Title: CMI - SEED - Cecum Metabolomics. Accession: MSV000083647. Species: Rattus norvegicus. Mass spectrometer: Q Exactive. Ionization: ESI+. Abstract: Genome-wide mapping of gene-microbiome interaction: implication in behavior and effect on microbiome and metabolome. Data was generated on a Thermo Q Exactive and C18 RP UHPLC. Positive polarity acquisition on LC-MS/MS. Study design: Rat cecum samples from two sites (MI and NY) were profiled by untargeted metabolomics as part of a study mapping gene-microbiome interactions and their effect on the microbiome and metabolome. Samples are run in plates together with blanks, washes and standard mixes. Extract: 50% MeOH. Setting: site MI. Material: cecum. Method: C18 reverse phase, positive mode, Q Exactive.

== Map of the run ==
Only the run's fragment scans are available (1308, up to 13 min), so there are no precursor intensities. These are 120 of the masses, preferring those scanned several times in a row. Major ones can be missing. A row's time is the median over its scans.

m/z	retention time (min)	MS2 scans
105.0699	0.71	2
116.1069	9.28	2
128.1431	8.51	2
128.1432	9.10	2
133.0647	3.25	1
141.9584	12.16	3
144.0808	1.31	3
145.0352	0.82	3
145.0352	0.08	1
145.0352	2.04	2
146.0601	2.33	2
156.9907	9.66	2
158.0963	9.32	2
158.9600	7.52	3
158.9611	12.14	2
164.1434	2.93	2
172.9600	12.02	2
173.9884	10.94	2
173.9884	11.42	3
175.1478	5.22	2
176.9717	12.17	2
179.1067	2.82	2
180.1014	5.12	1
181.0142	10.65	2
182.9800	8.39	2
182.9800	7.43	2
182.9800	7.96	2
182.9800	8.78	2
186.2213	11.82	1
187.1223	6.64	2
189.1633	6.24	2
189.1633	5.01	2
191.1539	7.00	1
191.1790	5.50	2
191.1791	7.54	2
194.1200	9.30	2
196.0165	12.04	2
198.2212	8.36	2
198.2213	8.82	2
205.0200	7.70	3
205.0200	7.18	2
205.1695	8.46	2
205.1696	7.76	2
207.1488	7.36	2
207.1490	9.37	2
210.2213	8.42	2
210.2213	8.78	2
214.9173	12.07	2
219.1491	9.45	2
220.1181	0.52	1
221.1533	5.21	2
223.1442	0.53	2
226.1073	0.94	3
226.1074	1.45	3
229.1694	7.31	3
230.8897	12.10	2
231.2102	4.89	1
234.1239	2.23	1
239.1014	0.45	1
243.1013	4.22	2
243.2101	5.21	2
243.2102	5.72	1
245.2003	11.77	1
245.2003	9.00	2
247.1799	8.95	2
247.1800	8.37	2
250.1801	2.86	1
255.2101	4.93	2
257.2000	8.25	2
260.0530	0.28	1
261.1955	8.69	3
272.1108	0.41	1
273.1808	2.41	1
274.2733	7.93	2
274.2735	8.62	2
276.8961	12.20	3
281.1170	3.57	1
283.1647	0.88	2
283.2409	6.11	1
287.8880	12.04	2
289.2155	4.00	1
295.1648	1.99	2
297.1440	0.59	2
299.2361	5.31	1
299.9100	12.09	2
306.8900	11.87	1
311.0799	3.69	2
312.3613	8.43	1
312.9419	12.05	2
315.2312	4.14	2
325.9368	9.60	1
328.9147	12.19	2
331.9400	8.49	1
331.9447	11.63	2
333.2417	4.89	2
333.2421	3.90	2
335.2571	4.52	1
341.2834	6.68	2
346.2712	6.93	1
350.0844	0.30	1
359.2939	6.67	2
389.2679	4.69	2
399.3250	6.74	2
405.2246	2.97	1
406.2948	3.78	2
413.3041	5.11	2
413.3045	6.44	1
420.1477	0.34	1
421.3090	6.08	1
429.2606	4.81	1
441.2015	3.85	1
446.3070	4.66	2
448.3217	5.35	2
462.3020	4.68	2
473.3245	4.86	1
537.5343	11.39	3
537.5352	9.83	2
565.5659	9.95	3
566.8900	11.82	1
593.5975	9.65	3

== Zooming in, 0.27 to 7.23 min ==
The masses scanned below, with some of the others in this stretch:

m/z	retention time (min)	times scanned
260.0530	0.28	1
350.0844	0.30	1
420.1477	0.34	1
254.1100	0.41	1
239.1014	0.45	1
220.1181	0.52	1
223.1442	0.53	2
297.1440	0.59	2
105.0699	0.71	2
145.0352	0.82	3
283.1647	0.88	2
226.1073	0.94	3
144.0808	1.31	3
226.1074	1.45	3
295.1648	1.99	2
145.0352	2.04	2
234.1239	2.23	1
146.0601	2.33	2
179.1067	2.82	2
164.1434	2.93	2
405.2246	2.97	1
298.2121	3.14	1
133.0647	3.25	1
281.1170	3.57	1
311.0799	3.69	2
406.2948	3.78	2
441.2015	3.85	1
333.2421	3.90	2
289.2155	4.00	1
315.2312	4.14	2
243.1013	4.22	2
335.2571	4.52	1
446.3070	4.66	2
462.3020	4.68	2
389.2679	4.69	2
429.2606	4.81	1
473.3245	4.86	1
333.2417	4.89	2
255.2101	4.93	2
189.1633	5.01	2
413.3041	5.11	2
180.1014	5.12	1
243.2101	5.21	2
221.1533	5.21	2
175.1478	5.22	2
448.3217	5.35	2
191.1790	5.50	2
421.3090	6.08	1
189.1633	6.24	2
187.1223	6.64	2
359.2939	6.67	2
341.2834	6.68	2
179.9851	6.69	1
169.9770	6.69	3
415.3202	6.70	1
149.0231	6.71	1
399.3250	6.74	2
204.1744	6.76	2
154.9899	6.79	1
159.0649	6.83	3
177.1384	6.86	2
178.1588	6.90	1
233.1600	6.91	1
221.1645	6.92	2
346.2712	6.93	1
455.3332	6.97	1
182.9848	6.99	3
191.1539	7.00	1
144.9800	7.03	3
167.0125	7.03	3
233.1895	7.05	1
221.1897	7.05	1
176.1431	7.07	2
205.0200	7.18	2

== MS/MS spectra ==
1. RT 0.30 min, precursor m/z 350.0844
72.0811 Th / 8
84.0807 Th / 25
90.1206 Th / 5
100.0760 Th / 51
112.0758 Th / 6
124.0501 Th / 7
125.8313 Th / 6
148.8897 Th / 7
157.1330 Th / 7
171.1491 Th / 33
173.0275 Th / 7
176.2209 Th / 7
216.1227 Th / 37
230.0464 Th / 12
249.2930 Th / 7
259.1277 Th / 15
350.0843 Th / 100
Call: Low-mass fragments fit 124.0501 C5H6N3O+, 112.0758 C6H10NO+, 100.0760 C5H10NO+, 84.0807 C5H10N+, 72.0811 C4H10N+. Commonly read as 84.0807 (lysine or pipecolate immonium), though other structures fit.

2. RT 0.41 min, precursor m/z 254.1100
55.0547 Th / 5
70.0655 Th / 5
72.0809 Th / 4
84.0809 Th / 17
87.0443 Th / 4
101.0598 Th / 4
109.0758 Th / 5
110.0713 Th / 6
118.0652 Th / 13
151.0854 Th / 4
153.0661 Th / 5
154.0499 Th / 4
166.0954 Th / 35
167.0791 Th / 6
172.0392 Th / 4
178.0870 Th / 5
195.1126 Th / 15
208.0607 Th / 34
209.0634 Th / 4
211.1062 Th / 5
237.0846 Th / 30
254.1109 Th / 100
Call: Neutral losses: NH3 to 237.0846. Low-mass fragments fit 109.0758 C6H9N2+, 101.0598 C5H9O2+, 87.0443 C4H7O2+, 84.0809 C5H10N+, 72.0809 C4H10N+, 70.0655 C4H8N+, 55.0547 C4H7+. Commonly read as 84.0809 (lysine or pipecolate immonium), though other structures fit.

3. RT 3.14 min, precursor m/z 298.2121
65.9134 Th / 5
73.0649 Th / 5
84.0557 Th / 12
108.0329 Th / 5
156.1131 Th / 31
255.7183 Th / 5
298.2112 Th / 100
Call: Low-mass fragments fit 156.1131 C7H14N3O+, 73.0649 C4H9O+. Tentative formulas, best first: C15H28N3O3+ 0.29.

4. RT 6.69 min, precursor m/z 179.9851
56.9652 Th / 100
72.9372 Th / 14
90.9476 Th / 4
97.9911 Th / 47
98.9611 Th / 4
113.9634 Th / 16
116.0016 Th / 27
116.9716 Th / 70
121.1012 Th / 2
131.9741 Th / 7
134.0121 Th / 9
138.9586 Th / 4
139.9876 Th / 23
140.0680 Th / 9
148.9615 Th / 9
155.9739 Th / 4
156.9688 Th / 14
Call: Reads as inorganic or metal-containing ion. Estimated probability 0.80.

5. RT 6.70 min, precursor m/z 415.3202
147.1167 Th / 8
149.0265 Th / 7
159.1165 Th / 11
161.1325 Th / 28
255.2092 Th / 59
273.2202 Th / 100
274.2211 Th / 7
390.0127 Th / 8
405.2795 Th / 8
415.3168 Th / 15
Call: Likely formula C27H42O3 ([M+H]+, ion C27H43O3+). Estimated probability 0.77.
Structure candidates for C27H42O3 [M+H]+, most likely first: CC1COC23OC4CC5C6CCC7CC(O)CCC7(C)C6CCC5(C)C4C2(C)C3C1 (0.08); CC1C=CC2(OC1)OC1CC3C4CCC5CC(O)CCC5(C)C4CCC3(C)C1C2C (in silico) (0.07); not listed (0.85)
Annotated peaks: 415.3168: precursor; 273.2202: C19H29O+; 255.2092: C19H27+; 161.1325: C12H17+; 159.1165: C12H15+; 147.1167: C11H15+

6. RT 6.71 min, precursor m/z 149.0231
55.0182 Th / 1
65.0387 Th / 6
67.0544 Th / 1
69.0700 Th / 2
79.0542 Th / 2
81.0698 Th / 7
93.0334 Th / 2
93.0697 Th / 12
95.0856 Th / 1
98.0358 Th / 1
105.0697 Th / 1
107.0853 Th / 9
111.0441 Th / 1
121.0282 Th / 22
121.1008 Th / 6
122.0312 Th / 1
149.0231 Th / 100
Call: Ion formula C8H5O3+; adduct and structure open.

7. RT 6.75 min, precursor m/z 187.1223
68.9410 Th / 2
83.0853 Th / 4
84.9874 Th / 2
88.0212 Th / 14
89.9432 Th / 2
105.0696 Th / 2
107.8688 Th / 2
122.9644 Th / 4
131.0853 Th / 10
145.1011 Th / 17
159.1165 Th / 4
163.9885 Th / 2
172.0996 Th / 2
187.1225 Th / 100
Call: Likely formula C12H14N2 ([M+H]+, ion C12H15N2+). A better scan would help confirm this. Estimated probability 0.71.
Annotated peaks: 187.1225: precursor; 172.0996: C11H12N2+•; 145.1011: C11H13+; 131.0853: C10H11+; 105.0696: C8H9+; 83.0853: C6H11+

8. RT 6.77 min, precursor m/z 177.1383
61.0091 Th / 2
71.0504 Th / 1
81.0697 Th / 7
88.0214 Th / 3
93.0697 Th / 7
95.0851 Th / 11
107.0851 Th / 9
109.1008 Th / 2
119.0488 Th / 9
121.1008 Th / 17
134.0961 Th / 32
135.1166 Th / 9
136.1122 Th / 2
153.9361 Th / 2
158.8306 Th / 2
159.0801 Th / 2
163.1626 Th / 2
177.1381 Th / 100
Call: Likely formula C11H16N2 ([M+H]+, ion C11H17N2+). Estimated probability 0.89.
Structure candidates for C11H16N2 [M+H]+, most likely first: 1-(3-Methylphenyl)piperazine, Cc1cccc(N2CCNCC2)c1 (0.10); 1-(4-methylphenyl)piperazine, Cc1ccc(N2CCNCC2)cc1 (0.06); Ortho-Methylphenylpiperazine, Cc1ccccc1N1CCNCC1 (0.04); not listed (0.80)
Annotated peaks: 177.1381: precursor; 136.1122: C9H14N+; 135.1166: C10H15+; 134.0961: C9H12N+; 121.1008: C9H13+; 109.1008: C8H13+; 107.0851: C8H11+; 95.0851: C7H11+; 93.0697: C7H9+; 81.0697: C6H9+

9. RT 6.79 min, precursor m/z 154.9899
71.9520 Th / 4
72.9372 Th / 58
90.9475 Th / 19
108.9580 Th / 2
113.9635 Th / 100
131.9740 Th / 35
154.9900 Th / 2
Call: Reads as inorganic or metal-containing ion. Estimated probability 0.80.

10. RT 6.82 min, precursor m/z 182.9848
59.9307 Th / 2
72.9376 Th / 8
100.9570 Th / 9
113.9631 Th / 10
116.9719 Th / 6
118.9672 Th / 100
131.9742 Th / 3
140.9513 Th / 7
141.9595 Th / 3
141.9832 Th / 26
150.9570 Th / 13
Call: Reads as inorganic or metal-containing ion. Estimated probability 0.80.

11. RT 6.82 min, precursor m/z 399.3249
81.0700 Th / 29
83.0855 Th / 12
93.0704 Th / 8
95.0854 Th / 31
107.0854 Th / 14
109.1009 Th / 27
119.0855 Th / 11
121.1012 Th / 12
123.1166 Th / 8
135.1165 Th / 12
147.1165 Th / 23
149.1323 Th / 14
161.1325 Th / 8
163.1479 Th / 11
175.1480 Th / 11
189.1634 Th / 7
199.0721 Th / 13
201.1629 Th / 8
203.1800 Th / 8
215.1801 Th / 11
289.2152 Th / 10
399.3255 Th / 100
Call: Ion formula C27H43O2+; adduct and structure open. Estimated probability 1.00. Class: Steroids and steroid derivatives.
Structure candidates, most likely first: 3-hydroxy-5-cholestenoic acid, CC(CCCC(C)C1CCC2C3CC=C4CC(O)CCC4(C)C3CCC12C)C(=O)O as [M+H-H2O]+ (0.07); 3beta,7beta-Dihydroxy-5beta-cholestan-26-oic acid, CC(CCCC(C)C1CCC2C3C(O)CC4CC(O)CCC4(C)C3CCC12C)C(=O)O as [M+H-2H2O]+ (0.06); not listed (0.87)
Annotated peaks: 399.3255: precursor; 289.2152: C19H29O2+; 215.1801: C16H23+; 203.1800: C15H23+; 201.1629: C15H21+; 189.1634: C14H21+; 175.1480: C13H19+; 163.1479: C12H19+; 161.1325: C12H17+; 149.1323: C11H17+; 147.1165: C11H15+; 135.1165: C10H15+; 123.1166: C9H15+; 121.1012: C9H13+; 119.0855: C9H11+; 109.1009: C8H13+; 107.0854: C8H11+; 95.0854: C7H11+; 93.0704: C7H9+; 83.0855: C6H11+; 81.0700: C6H9+

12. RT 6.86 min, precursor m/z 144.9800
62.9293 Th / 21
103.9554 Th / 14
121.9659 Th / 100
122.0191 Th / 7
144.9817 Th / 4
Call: Reads as inorganic or metal-containing ion. Estimated probability 0.80.

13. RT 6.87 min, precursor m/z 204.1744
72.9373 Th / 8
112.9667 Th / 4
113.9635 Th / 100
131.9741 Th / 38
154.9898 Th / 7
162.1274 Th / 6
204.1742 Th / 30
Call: Ion formula C14H22N+; adduct and structure open. This ion alone may not settle the call. Some main peaks are unassigned, so the spectrum may be mixed.

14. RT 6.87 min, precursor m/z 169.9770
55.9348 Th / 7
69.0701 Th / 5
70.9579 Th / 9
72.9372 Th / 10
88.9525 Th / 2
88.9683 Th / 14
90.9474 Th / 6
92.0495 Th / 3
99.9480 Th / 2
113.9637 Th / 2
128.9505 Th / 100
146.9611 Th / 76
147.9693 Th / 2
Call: Reads as inorganic or metal-containing ion. Estimated probability 0.80.

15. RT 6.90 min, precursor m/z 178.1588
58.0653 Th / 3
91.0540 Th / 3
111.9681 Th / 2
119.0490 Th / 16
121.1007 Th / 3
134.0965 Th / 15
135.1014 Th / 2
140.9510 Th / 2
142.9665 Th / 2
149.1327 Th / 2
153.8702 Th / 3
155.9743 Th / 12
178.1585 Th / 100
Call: Best ion formula, uncertain: C12H20N+.

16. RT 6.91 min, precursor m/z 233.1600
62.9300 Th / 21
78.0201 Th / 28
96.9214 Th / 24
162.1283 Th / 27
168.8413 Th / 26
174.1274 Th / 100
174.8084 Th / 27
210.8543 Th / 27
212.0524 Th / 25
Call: No confident match or formula.

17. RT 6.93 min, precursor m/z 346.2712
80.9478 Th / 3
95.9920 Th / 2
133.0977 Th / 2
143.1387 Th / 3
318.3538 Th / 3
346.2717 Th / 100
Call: Ion formula C20H37NNaO2+; adduct and structure open. This ion alone may not settle the call.

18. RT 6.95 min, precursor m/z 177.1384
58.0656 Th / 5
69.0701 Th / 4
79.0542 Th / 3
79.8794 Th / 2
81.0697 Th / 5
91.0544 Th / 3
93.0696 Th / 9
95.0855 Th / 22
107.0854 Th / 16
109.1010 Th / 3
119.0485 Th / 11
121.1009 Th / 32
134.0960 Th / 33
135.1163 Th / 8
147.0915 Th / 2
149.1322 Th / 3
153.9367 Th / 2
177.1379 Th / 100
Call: Likely formula C11H16N2 ([M+H]+, ion C11H17N2+). Estimated probability 0.89.
Structure candidates for C11H16N2 [M+H]+, most likely first: 1-(3-Methylphenyl)piperazine, Cc1cccc(N2CCNCC2)c1 (0.10); 1-(4-methylphenyl)piperazine, Cc1ccc(N2CCNCC2)cc1 (0.06); Ortho-Methylphenylpiperazine, Cc1ccccc1N1CCNCC1 (0.04); not listed (0.80)
Annotated peaks: 177.1379: precursor; 147.0915: C9H11N2+; 135.1163: C10H15+; 134.0960: C9H12N+; 121.1009: C9H13+; 109.1010: C8H13+; 107.0854: C8H11+; 95.0855: C7H11+; 93.0696: C7H9+; 91.0544: C7H7+; 81.0697: C6H9+; 79.0542: C6H7+; 69.0701: C5H9+; 58.0656: C3H8N+

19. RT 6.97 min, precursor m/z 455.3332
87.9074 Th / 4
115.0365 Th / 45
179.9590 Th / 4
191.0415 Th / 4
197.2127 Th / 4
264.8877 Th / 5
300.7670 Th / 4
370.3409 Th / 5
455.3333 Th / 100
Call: Best ion formula, uncertain: C24H48NaO6+. Estimated probability 0.67.
Annotated peaks: 455.3333: precursor; 115.0365: C3H8NaO3+

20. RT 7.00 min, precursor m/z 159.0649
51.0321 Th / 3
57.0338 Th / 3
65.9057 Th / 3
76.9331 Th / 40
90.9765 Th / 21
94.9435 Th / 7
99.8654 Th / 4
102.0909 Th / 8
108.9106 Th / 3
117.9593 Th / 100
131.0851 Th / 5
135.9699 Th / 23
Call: Reads as inorganic or metal-containing ion. Estimated probability 0.80.

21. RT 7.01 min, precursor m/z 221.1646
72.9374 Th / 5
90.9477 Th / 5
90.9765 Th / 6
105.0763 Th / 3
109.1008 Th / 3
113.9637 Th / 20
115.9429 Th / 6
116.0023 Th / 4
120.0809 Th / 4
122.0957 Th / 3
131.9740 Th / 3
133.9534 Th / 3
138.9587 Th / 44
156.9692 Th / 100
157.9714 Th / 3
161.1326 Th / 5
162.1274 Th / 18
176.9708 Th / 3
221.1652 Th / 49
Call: Reads as inorganic or metal-containing ion. Estimated probability 0.80.

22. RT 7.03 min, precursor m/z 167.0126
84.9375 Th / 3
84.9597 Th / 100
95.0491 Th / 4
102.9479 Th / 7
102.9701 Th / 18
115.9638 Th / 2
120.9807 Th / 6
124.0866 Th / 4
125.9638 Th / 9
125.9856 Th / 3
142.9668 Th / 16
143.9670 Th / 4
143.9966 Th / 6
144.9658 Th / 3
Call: Reads as inorganic or metal-containing ion. Estimated probability 0.80.

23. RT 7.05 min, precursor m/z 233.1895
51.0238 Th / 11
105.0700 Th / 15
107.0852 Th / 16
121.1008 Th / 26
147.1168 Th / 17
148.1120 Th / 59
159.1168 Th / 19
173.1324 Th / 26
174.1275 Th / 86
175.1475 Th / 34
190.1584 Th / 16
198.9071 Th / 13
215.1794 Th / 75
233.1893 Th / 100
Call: Best ion formula, uncertain: C16H25O+. Estimated probability 0.75.
Structure candidates for C16H24O [M+H]+, most likely first: CC(C)=CC1=C(C)C=C2CCC(C)(O)C2(C)C1 (0.08); CC(=O)C1(C)C=C2C=CCC(C)(C)C2CC1C (0.04); C=C1CCCC(C)(C)C1C=CC(C)=CC(C)=O (0.03); not listed (0.85)
Annotated peaks: 233.1893: precursor; 215.1794: C16H23+; 175.1475: C13H19+; 173.1324: C13H17+; 159.1168: C12H15+; 147.1168: C11H15+; 121.1008: C9H13+; 107.0852: C8H11+; 105.0700: C8H9+; 51.0238: C4H3+

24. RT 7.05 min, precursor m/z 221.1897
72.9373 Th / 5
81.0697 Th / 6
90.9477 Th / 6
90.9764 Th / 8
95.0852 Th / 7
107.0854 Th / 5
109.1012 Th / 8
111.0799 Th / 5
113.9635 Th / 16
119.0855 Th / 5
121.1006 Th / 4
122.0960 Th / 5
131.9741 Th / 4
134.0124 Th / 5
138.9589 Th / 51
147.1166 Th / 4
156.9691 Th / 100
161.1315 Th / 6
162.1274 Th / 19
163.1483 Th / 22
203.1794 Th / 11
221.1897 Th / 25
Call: Likely formula C15H24O ([M+H]+, ion C15H25O+). Some main peaks are unassigned, so the spectrum may be mixed.

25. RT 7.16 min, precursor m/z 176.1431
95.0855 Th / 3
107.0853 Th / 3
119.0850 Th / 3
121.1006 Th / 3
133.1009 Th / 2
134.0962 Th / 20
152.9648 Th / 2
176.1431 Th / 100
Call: Ion formula C12H18N+; adduct and structure open. Estimated probability 0.99.
Annotated peaks: 176.1431: precursor; 134.0962: C9H12N+; 133.1009: C10H13+; 121.1006: C9H13+; 119.0850: C9H11+; 107.0853: C8H11+; 95.0855: C7H11+

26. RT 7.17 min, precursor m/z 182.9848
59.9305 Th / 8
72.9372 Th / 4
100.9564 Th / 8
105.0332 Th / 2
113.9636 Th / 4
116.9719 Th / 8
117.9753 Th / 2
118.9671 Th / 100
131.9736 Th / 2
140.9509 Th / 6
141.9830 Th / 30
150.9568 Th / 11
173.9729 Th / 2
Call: Reads as inorganic or metal-containing ion. Estimated probability 0.80.

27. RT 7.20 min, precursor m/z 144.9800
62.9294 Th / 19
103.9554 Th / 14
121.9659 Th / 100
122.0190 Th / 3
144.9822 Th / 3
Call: Reads as inorganic or metal-containing ion. A better scan would help confirm this. Estimated probability 0.78.

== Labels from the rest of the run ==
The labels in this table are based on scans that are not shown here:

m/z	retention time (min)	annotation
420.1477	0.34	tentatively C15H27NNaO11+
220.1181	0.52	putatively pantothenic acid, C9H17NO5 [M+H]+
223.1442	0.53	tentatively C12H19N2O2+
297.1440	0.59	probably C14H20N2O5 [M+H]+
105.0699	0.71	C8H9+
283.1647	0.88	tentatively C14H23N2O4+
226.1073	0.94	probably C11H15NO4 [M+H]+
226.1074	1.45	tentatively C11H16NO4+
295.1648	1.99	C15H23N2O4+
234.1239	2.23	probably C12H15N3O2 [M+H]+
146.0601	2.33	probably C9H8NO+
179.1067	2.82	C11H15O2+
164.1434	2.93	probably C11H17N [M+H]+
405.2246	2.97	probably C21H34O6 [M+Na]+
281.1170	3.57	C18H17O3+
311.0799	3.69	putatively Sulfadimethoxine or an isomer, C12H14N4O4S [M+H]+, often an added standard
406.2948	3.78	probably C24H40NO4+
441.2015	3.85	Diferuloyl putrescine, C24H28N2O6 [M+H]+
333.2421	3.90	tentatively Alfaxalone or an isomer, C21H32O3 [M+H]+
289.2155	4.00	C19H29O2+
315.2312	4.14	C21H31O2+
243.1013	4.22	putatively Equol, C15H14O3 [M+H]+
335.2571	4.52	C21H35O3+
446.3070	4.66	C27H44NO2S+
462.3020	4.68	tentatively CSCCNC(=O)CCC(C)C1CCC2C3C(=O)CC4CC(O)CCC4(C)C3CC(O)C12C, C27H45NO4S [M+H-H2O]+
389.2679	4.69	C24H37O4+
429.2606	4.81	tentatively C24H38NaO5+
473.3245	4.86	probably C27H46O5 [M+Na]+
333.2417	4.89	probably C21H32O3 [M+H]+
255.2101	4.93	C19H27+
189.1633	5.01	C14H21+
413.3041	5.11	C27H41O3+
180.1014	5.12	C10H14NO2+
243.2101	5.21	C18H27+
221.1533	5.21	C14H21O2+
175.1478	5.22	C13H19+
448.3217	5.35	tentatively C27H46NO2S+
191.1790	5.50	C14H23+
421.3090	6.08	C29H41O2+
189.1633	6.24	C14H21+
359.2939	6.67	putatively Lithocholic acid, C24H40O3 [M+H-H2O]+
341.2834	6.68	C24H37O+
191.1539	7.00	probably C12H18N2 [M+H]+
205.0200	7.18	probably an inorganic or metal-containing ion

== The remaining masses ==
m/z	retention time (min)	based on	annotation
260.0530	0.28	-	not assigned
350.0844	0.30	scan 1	not assigned
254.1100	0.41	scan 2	not assigned
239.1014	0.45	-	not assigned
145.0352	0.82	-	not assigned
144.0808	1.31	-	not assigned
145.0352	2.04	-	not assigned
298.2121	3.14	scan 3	not assigned
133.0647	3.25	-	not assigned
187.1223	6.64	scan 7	probably C12H14N2 [M+H]+
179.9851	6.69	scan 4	probably an inorganic or metal-containing ion
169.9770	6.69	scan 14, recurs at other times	probably an inorganic or metal-containing ion (perhaps background, or a peak's tail)
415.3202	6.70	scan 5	probably C27H42O3 [M+H]+
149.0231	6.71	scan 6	probably C8H5O3+
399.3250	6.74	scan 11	C27H43O2+
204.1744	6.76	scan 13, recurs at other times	probably C14H22N+ (the spectrum may be mixed) (perhaps background, or a peak's tail)
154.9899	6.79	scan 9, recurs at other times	probably an inorganic or metal-containing ion (perhaps background, or a peak's tail)
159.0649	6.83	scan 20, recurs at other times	probably an inorganic or metal-containing ion (perhaps background, or a peak's tail)
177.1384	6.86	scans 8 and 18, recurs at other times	probably C11H16N2 [M+H]+ (perhaps background, or a peak's tail)
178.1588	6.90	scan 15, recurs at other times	tentatively C12H20N+ (perhaps background, or a peak's tail)
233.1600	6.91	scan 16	not assigned
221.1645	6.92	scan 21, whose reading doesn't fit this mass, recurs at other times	not assigned (perhaps background, or a peak's tail)
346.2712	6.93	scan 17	probably C20H37NNaO2+
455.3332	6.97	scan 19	tentatively C24H48NaO6+
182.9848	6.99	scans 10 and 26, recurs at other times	probably an inorganic or metal-containing ion (perhaps background, or a peak's tail)
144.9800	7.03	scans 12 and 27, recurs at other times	probably an inorganic or metal-containing ion (perhaps background, or a peak's tail)
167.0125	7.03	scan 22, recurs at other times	probably an inorganic or metal-containing ion (perhaps background, or a peak's tail)
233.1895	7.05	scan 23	tentatively C16H25O+
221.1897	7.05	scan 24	probably C15H24O [M+H]+ (the spectrum may be mixed)
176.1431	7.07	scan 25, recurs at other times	C12H18N+ (perhaps background, or a peak's tail)